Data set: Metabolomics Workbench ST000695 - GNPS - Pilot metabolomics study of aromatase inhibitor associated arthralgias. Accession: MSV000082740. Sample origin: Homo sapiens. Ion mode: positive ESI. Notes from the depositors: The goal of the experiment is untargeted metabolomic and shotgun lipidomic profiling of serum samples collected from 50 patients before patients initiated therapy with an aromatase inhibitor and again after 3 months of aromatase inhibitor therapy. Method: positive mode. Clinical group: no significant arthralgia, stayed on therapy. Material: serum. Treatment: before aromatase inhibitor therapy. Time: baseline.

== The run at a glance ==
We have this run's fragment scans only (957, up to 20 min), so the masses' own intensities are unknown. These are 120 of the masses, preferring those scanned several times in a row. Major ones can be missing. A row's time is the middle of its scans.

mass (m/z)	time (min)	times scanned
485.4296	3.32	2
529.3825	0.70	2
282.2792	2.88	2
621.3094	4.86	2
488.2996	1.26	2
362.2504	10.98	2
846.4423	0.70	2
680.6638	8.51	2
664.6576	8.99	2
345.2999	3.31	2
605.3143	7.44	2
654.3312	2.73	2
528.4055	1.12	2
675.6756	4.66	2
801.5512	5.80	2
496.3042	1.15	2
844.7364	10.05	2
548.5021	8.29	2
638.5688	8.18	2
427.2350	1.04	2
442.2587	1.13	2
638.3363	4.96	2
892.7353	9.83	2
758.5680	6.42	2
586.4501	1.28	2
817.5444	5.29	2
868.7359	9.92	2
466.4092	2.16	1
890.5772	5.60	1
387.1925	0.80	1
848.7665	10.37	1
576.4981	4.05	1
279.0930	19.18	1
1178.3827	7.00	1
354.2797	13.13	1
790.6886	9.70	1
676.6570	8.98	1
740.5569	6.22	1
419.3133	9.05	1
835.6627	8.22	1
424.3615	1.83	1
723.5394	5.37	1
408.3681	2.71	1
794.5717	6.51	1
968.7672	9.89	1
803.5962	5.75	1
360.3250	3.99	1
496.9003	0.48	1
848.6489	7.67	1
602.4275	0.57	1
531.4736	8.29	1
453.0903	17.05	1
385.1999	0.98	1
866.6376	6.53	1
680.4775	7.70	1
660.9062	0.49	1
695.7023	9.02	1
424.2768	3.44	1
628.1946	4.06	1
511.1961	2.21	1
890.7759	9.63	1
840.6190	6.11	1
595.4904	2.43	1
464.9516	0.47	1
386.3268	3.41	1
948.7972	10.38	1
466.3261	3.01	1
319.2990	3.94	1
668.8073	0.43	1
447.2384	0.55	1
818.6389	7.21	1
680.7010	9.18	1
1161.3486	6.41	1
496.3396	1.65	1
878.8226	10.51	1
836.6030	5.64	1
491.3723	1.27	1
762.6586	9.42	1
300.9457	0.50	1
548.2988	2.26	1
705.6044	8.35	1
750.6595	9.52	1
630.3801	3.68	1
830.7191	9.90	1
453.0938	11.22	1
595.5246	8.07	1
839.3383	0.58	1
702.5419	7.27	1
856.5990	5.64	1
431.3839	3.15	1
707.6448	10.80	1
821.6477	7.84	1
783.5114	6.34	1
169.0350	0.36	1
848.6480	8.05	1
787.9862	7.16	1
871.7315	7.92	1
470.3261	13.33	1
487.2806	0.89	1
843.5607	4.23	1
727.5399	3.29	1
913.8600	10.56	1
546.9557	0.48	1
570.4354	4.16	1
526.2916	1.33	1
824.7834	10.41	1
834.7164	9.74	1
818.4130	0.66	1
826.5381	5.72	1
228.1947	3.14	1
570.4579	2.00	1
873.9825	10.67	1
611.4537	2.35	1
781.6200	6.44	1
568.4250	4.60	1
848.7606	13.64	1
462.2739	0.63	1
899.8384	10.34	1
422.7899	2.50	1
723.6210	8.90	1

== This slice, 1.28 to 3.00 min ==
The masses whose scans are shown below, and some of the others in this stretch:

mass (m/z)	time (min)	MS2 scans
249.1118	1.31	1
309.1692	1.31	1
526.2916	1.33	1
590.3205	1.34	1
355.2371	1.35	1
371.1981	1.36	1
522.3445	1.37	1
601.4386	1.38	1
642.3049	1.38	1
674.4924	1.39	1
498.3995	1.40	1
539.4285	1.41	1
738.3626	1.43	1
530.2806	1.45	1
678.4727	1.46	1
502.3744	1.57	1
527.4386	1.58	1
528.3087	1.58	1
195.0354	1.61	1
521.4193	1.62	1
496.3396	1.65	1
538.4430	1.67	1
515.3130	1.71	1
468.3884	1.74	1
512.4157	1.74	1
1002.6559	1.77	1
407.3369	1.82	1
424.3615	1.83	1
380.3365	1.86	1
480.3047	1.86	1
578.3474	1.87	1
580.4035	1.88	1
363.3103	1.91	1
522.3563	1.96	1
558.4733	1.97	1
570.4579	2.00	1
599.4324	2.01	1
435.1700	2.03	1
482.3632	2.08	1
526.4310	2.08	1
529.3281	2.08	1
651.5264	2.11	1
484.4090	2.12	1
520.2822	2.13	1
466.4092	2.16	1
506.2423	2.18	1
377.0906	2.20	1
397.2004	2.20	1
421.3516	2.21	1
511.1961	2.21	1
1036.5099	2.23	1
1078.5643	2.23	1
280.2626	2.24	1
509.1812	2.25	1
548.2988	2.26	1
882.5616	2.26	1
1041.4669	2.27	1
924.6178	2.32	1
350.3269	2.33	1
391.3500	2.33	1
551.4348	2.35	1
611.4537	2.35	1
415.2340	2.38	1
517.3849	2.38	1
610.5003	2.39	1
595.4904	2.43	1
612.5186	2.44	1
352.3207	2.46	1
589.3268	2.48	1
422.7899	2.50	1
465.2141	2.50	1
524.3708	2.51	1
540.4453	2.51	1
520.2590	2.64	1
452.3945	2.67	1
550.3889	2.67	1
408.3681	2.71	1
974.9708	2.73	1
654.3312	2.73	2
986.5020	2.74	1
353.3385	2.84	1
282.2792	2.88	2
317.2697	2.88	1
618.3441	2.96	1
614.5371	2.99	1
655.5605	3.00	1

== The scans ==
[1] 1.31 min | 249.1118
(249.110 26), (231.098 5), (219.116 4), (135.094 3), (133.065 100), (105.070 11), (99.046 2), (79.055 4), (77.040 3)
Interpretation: Ion formula C14H17O4+; adduct and structure open.
Annotated peaks:
m/z 249.110 precursor
m/z 133.065 C9H9O+
m/z 105.070 C8H9+
m/z 79.055 C6H7+

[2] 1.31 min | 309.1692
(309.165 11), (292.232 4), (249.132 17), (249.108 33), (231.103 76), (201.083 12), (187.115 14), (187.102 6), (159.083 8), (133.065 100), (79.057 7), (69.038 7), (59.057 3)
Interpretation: Ion C17H25O5+, likely [M+H]+ of C17H24O5; structure open. A better scan would help confirm this.
Annotated peaks:
m/z 231.103 C14H15O3+
m/z 133.065 C9H9O+

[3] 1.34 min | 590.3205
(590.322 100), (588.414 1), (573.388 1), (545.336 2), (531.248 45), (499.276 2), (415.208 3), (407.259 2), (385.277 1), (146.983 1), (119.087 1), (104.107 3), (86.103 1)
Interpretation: Likely the lipid LPC 22:6 (C30H50NO7P, [M+Na]+).
Annotated peaks:
m/z 590.322 precursor
m/z 531.248 C27H41NaO7P+ loss of C3H9N
m/z 104.107 C5H14NO+

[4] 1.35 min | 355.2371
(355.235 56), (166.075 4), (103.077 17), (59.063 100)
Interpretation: Tentative composition C22H31N2O2+. This ion alone may not settle the call.

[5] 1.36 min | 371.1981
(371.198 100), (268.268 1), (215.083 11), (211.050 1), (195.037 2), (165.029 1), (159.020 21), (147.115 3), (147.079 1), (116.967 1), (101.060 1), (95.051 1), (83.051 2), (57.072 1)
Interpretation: Reads as metal adduct ion.

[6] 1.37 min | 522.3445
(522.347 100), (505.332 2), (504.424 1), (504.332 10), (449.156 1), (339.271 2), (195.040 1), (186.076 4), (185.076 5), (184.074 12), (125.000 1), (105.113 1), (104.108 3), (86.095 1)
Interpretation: A weak lead: LPC 18:2, C26H50NO7P, [M+H]+. What was isolated is the M+2 isotope of that ion.

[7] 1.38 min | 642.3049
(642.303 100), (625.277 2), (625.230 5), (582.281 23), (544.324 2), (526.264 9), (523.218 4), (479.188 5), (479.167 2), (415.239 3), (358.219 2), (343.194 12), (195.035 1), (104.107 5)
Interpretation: [2M+NH4]+ of C19H20O4; a weak lead is Benzyl butyl phthalate, CCCCOC(=O)c1ccccc1C(=O)OCc1ccccc1 or something close to it. This ion alone may not settle the call.
Annotated peaks:
m/z 642.303 precursor
m/z 625.277 C38H41O8+ loss of NH3
m/z 582.281 C36H40NO6+ loss of C2H4O2
m/z 479.188 C31H27O5+
m/z 479.167 C27H27O8+
m/z 415.239 C32H31+
m/z 104.107 C5H14NO+

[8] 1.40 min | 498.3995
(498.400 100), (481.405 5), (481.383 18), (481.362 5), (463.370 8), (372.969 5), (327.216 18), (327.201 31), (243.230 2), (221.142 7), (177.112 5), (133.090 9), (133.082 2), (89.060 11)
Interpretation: Ion formula C25H56NO8+; adduct and structure open. Likely class: Organooxygen compounds. A better scan would help confirm this.
Annotated peaks:
m/z 498.400 precursor
m/z 327.201 C14H31O8+
m/z 243.230 C15H31O2+
m/z 177.112 C8H17O4+
m/z 89.060 C4H9O2+

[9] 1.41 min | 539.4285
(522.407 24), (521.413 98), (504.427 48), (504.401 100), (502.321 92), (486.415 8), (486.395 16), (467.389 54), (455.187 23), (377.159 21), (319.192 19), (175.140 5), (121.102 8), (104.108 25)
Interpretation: Tentative composition C32H59O6+. A better scan would help confirm this.

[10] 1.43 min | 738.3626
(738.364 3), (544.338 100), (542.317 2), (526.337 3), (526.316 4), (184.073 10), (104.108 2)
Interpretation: Candidate ion formulas, none certain: C44H52NO9+, score 0.11. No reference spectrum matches.

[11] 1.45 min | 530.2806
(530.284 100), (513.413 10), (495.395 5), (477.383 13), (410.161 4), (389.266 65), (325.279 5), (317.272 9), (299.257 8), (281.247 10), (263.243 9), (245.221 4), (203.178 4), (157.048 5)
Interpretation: Neutral losses: C2H8NO4P to 389.266. Formula: undetermined. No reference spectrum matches.

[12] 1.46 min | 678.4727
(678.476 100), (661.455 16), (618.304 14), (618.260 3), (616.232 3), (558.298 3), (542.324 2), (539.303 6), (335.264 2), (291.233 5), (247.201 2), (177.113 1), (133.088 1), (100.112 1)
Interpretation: Tentative composition C35H68NO11+. A better scan would help confirm this.

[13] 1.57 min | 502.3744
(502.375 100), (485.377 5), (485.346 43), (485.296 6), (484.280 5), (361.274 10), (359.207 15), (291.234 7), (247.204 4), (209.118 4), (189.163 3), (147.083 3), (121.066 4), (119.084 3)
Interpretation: [M+NH4]+ of C27H48O7; a weak lead is CCCCCCCCCc1ccc(OCCOCCOCCOCCOCCOCCO)cc1 or something close to it.
Possible structures for C27H48O7 [M+NH4]+ (probability):
CCCCCCCCCc1ccc(OCCOCCOCCOCCOCCOCCO)cc1 0.37
CCCCCCC(C)(C)c1ccc(OCCOCCOCCOCCOCCOCCO)cc1 0.05
CCC(C)CCC(CC)c1ccc(OCCOCCOCCOCCOCCOCCO)cc1 0.04
CCCCCC(C)(CC)c1ccc(OCCOCCOCCOCCOCCOCCO)cc1 0.03
other 0.51
Annotated peaks:
m/z 502.375 precursor
m/z 485.346 C27H49O7+ loss of NH3
m/z 359.207 C18H31O7+
m/z 247.204 C17H27O+
m/z 209.118 C12H17O3+
m/z 189.163 C14H21+
m/z 121.066 C8H9O+
m/z 119.084 C9H11+

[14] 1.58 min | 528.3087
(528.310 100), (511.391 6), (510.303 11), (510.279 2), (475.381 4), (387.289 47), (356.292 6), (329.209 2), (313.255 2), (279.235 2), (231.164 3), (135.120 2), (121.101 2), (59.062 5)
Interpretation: LPE 22:5, C27H46NO7P, [M+H]+; lysophosphatidylethanolamine by its class-specific fragments.
Annotated peaks:
m/z 528.310 precursor
m/z 387.289 C25H39O3+
m/z 313.255 C22H33O+

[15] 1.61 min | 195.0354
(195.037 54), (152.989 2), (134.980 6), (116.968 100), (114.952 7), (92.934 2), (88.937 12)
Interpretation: Reads as inorganic or metal-containing ion.

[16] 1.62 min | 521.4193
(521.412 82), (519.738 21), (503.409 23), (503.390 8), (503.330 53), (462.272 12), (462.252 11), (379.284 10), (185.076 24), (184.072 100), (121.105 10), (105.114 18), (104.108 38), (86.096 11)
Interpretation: Neutral losses: H2O to 503.409. Small ions: 104.108 C5H14NO+, 86.096 C5H12N+. Formula: undetermined. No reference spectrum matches.

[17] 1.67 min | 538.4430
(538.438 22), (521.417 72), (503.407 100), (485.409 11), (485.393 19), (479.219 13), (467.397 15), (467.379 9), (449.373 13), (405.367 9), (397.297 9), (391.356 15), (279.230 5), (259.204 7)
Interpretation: Ion C32H60NO5+, likely [M+NH4]+ of C32H56O5; structure open.
Annotated peaks:
m/z 521.417 C32H57O5+ loss of NH3
m/z 503.407 C32H55O4+ loss of H2O + NH3
m/z 397.297 C23H41O5+
m/z 391.356 C26H47O2+
m/z 279.230 C18H31O2+
m/z 259.204 C18H27O+

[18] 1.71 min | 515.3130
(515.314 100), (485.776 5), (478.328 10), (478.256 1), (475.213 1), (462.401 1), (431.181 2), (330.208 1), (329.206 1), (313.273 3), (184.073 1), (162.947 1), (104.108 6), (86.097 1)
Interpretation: Small ions: 104.108 C5H14NO+, 86.097 C5H12N+. Formula: undetermined. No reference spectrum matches.

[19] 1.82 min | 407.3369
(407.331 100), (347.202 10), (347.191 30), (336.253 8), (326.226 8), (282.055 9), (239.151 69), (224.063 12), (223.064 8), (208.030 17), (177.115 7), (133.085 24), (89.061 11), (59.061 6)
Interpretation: Small ions: 89.061 C4H9O2+, 59.061 C2H7N2+. Formula: undetermined. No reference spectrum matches.

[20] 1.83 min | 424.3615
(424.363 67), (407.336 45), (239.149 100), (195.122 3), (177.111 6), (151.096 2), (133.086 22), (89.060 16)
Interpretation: Likely Laureth-5, CCCCCCCCCCCCOCCOCCOCCOCCOCCO or a close isomer (C22H46O6, [M+NH4]+).
Annotated peaks:
m/z 424.363 precursor
m/z 407.336 C22H47O6+ loss of NH3
m/z 239.149 C10H23O6+

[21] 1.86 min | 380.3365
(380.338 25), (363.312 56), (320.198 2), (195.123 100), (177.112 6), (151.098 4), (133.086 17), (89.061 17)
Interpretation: Likely 3,6,9,12-Tetraoxatetracosan-1-ol, CCCCCCCCCCCCOCCOCCOCCOCCO or a close isomer (C20H42O5, [M+NH4]+).
Annotated peaks:
m/z 380.338 precursor
m/z 363.312 C20H43O5+ loss of NH3
m/z 195.123 C8H19O5+
m/z 151.098 C6H15O4+

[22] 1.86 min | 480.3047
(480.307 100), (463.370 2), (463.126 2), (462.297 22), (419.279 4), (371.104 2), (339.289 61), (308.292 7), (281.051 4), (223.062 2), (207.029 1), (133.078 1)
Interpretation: Fragments are those of a lysophosphatidylethanolamine. Mass fits LPE 18:1, C23H46NO7P, as [M+H]+. Double-bond position and branching are not determined.
Annotated peaks:
m/z 480.307 precursor
m/z 462.297 C23H45NO6P+ loss of H2O
m/z 339.289 C21H39O3+
m/z 308.292 C20H38NO+

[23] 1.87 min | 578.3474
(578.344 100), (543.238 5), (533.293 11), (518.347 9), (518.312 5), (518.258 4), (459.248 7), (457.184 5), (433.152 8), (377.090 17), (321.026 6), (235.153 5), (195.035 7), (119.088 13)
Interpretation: Neutral losses: C2H7N to 533.293. Formula: undetermined. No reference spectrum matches.

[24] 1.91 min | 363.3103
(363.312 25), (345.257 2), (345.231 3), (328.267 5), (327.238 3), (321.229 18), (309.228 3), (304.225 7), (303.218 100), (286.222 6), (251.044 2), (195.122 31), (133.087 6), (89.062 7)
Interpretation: Elutes with scan 21, and together they fit one molecule, C20H42O5, as [M+NH4]+ there and [M+H]+ here. So this ion is probably C20H43O5+.

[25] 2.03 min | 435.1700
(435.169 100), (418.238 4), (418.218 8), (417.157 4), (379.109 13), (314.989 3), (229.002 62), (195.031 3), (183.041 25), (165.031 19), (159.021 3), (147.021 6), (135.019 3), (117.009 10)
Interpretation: Ion C19H33O7P2+, likely [M+H]+ of C19H32O7P2; structure open.
Possible structures for C19H32O7P2 [M+H]+ (probability):
CC(C)(C)c1ccc(OP2OCC(CO)(COP(O)O)CO2)c(C(C)(C)C)c1 (in silico) 0.20
other 0.80
Annotated peaks:
m/z 435.169 precursor
m/z 417.157 C19H31O6P2+ loss of H2O
m/z 379.109 C15H25O7P2+ loss of C4H8
m/z 229.002 C5H11O6P2+
m/z 165.031 C5H10O4P+
m/z 159.021 C6H8O3P+
m/z 147.021 C5H8O3P+
m/z 135.019 C4H8O3P+

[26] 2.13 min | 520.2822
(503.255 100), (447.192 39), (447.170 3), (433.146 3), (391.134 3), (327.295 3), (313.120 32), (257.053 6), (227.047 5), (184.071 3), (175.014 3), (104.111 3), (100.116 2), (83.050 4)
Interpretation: Neutral losses: NH3 to 503.255. Candidate ion formulas, none certain: C27H42N3O5S+, score 0.30. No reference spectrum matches.

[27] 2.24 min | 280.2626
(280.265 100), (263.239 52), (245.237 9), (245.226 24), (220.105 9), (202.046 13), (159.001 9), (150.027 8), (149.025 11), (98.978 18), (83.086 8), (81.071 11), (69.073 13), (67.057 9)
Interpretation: Tentative composition C18H34NO+.

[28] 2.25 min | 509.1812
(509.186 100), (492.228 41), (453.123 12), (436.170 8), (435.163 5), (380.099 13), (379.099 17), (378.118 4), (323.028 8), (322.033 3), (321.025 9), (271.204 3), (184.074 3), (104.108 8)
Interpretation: Neutral losses: C4H8 to 453.123. Small ions: 104.108 C5H14NO+. Formula: undetermined. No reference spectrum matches.

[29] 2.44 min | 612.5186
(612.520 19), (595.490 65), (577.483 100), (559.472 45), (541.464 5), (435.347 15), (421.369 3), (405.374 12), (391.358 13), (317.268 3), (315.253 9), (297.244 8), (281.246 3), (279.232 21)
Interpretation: Ion C36H70NO6+, likely [M+NH4]+ of C36H66O6; structure open.
Annotated peaks:
m/z 612.520 precursor
m/z 595.490 C36H67O6+ loss of NH3
m/z 577.483 C36H65O5+ loss of H2O + NH3
m/z 559.472 C36H63O4+ loss of 2 H2O + NH3
m/z 541.464 C36H61O3+
m/z 405.374 C27H49O2+
m/z 391.358 C26H47O2+
m/z 315.253 C18H35O4+
m/z 297.244 C18H33O3+
m/z 279.232 C18H31O2+

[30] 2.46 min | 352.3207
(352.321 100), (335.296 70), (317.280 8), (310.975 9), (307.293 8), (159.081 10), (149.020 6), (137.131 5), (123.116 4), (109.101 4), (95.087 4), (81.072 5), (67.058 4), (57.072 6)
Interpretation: Tentative composition C22H42NO2+.
Annotated peaks:
m/z 352.321 precursor
m/z 335.296 C22H39O2+ loss of NH3
m/z 137.131 C10H17+
m/z 123.116 C9H15+
m/z 109.101 C8H13+
m/z 95.087 C7H11+

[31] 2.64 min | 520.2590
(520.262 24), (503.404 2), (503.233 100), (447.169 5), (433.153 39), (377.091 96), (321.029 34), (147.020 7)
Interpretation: Neutral losses: NH3 to 503.233. Candidate ion formulas, none certain: C28H39KN3O4+, score 0.69; C33H34N3O3+, score 0.19. The first would be C28H39N3O4 as [M+K]+. Assuming C28H39KN3O4+: fragment formulas: 503.233 C28H36KN2O4+, 447.169 C24H28KN2O4+, 433.153 C23H26KN2O4+, 377.091 C19H18KN2O4+, 321.029 C15H10KN2O4+. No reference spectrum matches.

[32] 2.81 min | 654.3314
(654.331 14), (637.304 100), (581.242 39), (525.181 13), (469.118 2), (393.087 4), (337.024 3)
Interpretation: Tentatively CC(C)(C)c1ccc(OP2(=O)OCC3(CO2)COP(=O)(Oc2ccc(C(C)(C)C)cc2C(C)(C)C)OC3)c(C(C)(C)C)c1 (C33H50O8P2, [M+NH4]+).
Possible structures for C33H50O8P2 [M+NH4]+ (probability):
CC(C)(C)c1ccc(OP2(=O)OCC3(CO2)COP(=O)(Oc2ccc(C(C)(C)C)cc2C(C)(C)C)OC3)c(C(C)(C)C)c1 0.63
other 0.37
Annotated peaks:
m/z 654.331 precursor
m/z 637.304 C33H51O8P2+ loss of NH3
m/z 581.242 C29H43O8P2+ loss of C4H11N
m/z 525.181 C25H35O8P2+

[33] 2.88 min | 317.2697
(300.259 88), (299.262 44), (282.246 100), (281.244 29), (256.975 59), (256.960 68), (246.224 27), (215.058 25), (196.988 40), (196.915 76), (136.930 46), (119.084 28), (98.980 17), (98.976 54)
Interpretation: Tentative composition C18H37O4+. A better scan would help confirm this. Much of the strong signal is not assigned to this ion.

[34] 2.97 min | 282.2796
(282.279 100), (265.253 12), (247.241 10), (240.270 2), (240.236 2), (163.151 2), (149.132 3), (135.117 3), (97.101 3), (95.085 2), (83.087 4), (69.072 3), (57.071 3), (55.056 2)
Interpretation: Ion C18H36NO+, likely [M+H]+ of C18H35NO; structure open.
Annotated peaks:
m/z 282.279 precursor
m/z 265.253 C18H33O+ loss of NH3
m/z 247.241 C18H31+ loss of H2O + NH3
m/z 240.270 C16H34N+ loss of C2H2O
m/z 149.132 C11H17+
m/z 135.117 C10H15+
m/z 97.101 C7H13+
m/z 95.085 C7H11+
m/z 57.071 C4H9+

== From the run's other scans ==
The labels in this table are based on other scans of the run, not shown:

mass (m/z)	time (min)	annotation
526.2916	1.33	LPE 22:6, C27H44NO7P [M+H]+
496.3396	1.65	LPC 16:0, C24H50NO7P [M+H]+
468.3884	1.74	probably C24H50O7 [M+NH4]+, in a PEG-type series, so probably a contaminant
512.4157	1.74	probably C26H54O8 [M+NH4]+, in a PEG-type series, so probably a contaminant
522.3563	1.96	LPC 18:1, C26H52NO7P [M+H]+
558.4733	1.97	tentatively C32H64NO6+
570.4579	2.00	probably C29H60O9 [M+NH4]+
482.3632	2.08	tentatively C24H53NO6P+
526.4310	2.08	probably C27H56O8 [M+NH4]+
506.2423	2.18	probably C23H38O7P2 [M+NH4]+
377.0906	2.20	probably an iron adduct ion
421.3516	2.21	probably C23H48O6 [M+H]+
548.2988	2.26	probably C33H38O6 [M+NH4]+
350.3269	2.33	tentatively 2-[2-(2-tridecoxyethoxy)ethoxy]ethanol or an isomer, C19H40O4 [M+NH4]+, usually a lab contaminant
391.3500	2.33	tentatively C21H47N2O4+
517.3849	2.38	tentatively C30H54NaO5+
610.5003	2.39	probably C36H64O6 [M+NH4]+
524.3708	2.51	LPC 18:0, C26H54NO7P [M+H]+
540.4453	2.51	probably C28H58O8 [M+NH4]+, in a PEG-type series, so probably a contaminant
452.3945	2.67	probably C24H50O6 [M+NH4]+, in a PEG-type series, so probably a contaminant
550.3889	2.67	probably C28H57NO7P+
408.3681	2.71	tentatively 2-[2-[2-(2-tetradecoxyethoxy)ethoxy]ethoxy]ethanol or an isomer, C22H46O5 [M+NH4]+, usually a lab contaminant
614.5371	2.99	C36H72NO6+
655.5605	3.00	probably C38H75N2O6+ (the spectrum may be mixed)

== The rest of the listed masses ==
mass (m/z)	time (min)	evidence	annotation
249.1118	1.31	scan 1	C14H17O4+
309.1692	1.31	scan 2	probably C17H24O5 [M+H]+
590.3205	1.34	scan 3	likely LPC 22:6, C30H50NO7P [M+Na]+
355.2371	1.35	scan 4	tentatively C22H31N2O2+
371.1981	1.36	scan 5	probably a metal adduct ion
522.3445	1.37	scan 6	perhaps an isotope peak of C26H51NO7P+
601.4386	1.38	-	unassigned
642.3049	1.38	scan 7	tentatively Benzyl butyl phthalate or an isomer, C19H20O4 [2M+NH4]+, usually a lab contaminant
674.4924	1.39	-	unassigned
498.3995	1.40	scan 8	probably C25H56NO8+
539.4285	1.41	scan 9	tentatively C32H59O6+
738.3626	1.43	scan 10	unassigned
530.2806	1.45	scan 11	unassigned
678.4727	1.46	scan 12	tentatively C35H68NO11+
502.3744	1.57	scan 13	tentatively CCCCCCCCCc1ccc(OCCOCCOCCOCCOCCOCCO)cc1 or an isomer, C27H48O7 [M+NH4]+, usually a lab contaminant
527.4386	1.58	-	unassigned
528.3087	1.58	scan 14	LPE 22:5, C27H46NO7P [M+H]+
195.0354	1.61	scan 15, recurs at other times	probably an inorganic or metal-containing ion (perhaps background, or a peak's tail)
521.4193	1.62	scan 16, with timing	probably [M+H]+ of the molecule that gives 538.4430 (C32H56O5)
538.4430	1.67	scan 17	probably C32H56O5 [M+NH4]+
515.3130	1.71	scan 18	unassigned
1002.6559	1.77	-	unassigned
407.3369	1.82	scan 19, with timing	probably [M+H]+ of the molecule that gives 424.3615 (likely Laureth-5 or an isomer), usually a lab contaminant
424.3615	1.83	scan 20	likely Laureth-5 or an isomer, C22H46O6 [M+NH4]+, usually a lab contaminant
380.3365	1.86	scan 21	likely 3,6,9,12-Tetraoxatetracosan-1-ol or an isomer, C20H42O5 [M+NH4]+, usually a lab contaminant
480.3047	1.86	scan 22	LPE 18:1, C23H46NO7P [M+H]+
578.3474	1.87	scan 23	unassigned
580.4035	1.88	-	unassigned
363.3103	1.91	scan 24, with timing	probably [M+H]+ of the molecule that gives 380.3365 (likely 3,6,9,12-Tetraoxatetracosan-1-ol or an isomer), usually a lab contaminant
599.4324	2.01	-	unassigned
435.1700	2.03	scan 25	probably C19H32O7P2 [M+H]+
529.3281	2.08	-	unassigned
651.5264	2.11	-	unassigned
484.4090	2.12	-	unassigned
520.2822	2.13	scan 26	unassigned
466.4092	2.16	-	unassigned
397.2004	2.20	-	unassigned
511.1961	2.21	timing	probably [M+Na]+ of the molecule that gives 506.2423 (C23H38O7P2)
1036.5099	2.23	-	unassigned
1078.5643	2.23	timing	probably [2M+NH4]+ of the molecule that gives 548.2988 (C33H38O6)
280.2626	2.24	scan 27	tentatively C18H34NO+
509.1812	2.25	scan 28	unassigned
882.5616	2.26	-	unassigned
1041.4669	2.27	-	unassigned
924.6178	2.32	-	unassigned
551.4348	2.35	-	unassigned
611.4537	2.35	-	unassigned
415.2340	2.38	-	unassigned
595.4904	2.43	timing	probably [M+H]+ of the molecule that gives 612.5186 (C36H66O6)
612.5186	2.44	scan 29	probably C36H66O6 [M+NH4]+
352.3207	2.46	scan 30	tentatively C22H42NO2+
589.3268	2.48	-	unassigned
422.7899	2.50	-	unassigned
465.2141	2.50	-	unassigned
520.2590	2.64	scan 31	unassigned
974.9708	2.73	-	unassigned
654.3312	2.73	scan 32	tentatively CC(C)(C)c1ccc(OP2(=O)OCC3(CO2)COP(=O)(Oc2ccc(C(C)(C)C)cc2C(C)(C)C)OC3)c(C(C)(C)C)c1, C33H50O8P2 [M+NH4]+, usually a lab contaminant
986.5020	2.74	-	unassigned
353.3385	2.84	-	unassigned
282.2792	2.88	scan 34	probably C18H35NO [M+H]+
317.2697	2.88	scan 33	tentatively C18H37O4+ (the spectrum may be mixed)
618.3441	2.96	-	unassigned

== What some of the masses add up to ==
- At 1.67 min, 2 masses probably come from one molecule, C32H56O5: 538.4430 [M+NH4]+ and 521.4193 [M+H]+.
- At 1.83 min, 2 masses probably come from one molecule, likely Laureth-5 or an isomer (C22H46O6), usually a lab contaminant: 424.3615 [M+NH4]+ and 407.3369 [M+H]+.
- At 1.86 min, 2 masses probably come from one molecule, likely 3,6,9,12-Tetraoxatetracosan-1-ol or an isomer (C20H42O5), usually a lab contaminant: 380.3365 [M+NH4]+ and 363.3103 [M+H]+.
- At 2.18 min, 2 masses probably come from one molecule, C23H38O7P2: 506.2423 [M+NH4]+ and 511.1961 [M+Na]+.
- At 2.26 min, 2 masses probably come from one molecule, C33H38O6: 548.2988 [M+NH4]+ and 1078.5643 [2M+NH4]+.
- At 2.44 min, 2 masses probably come from one molecule, C36H66O6: 612.5186 [M+NH4]+ and 595.4904 [M+H]+.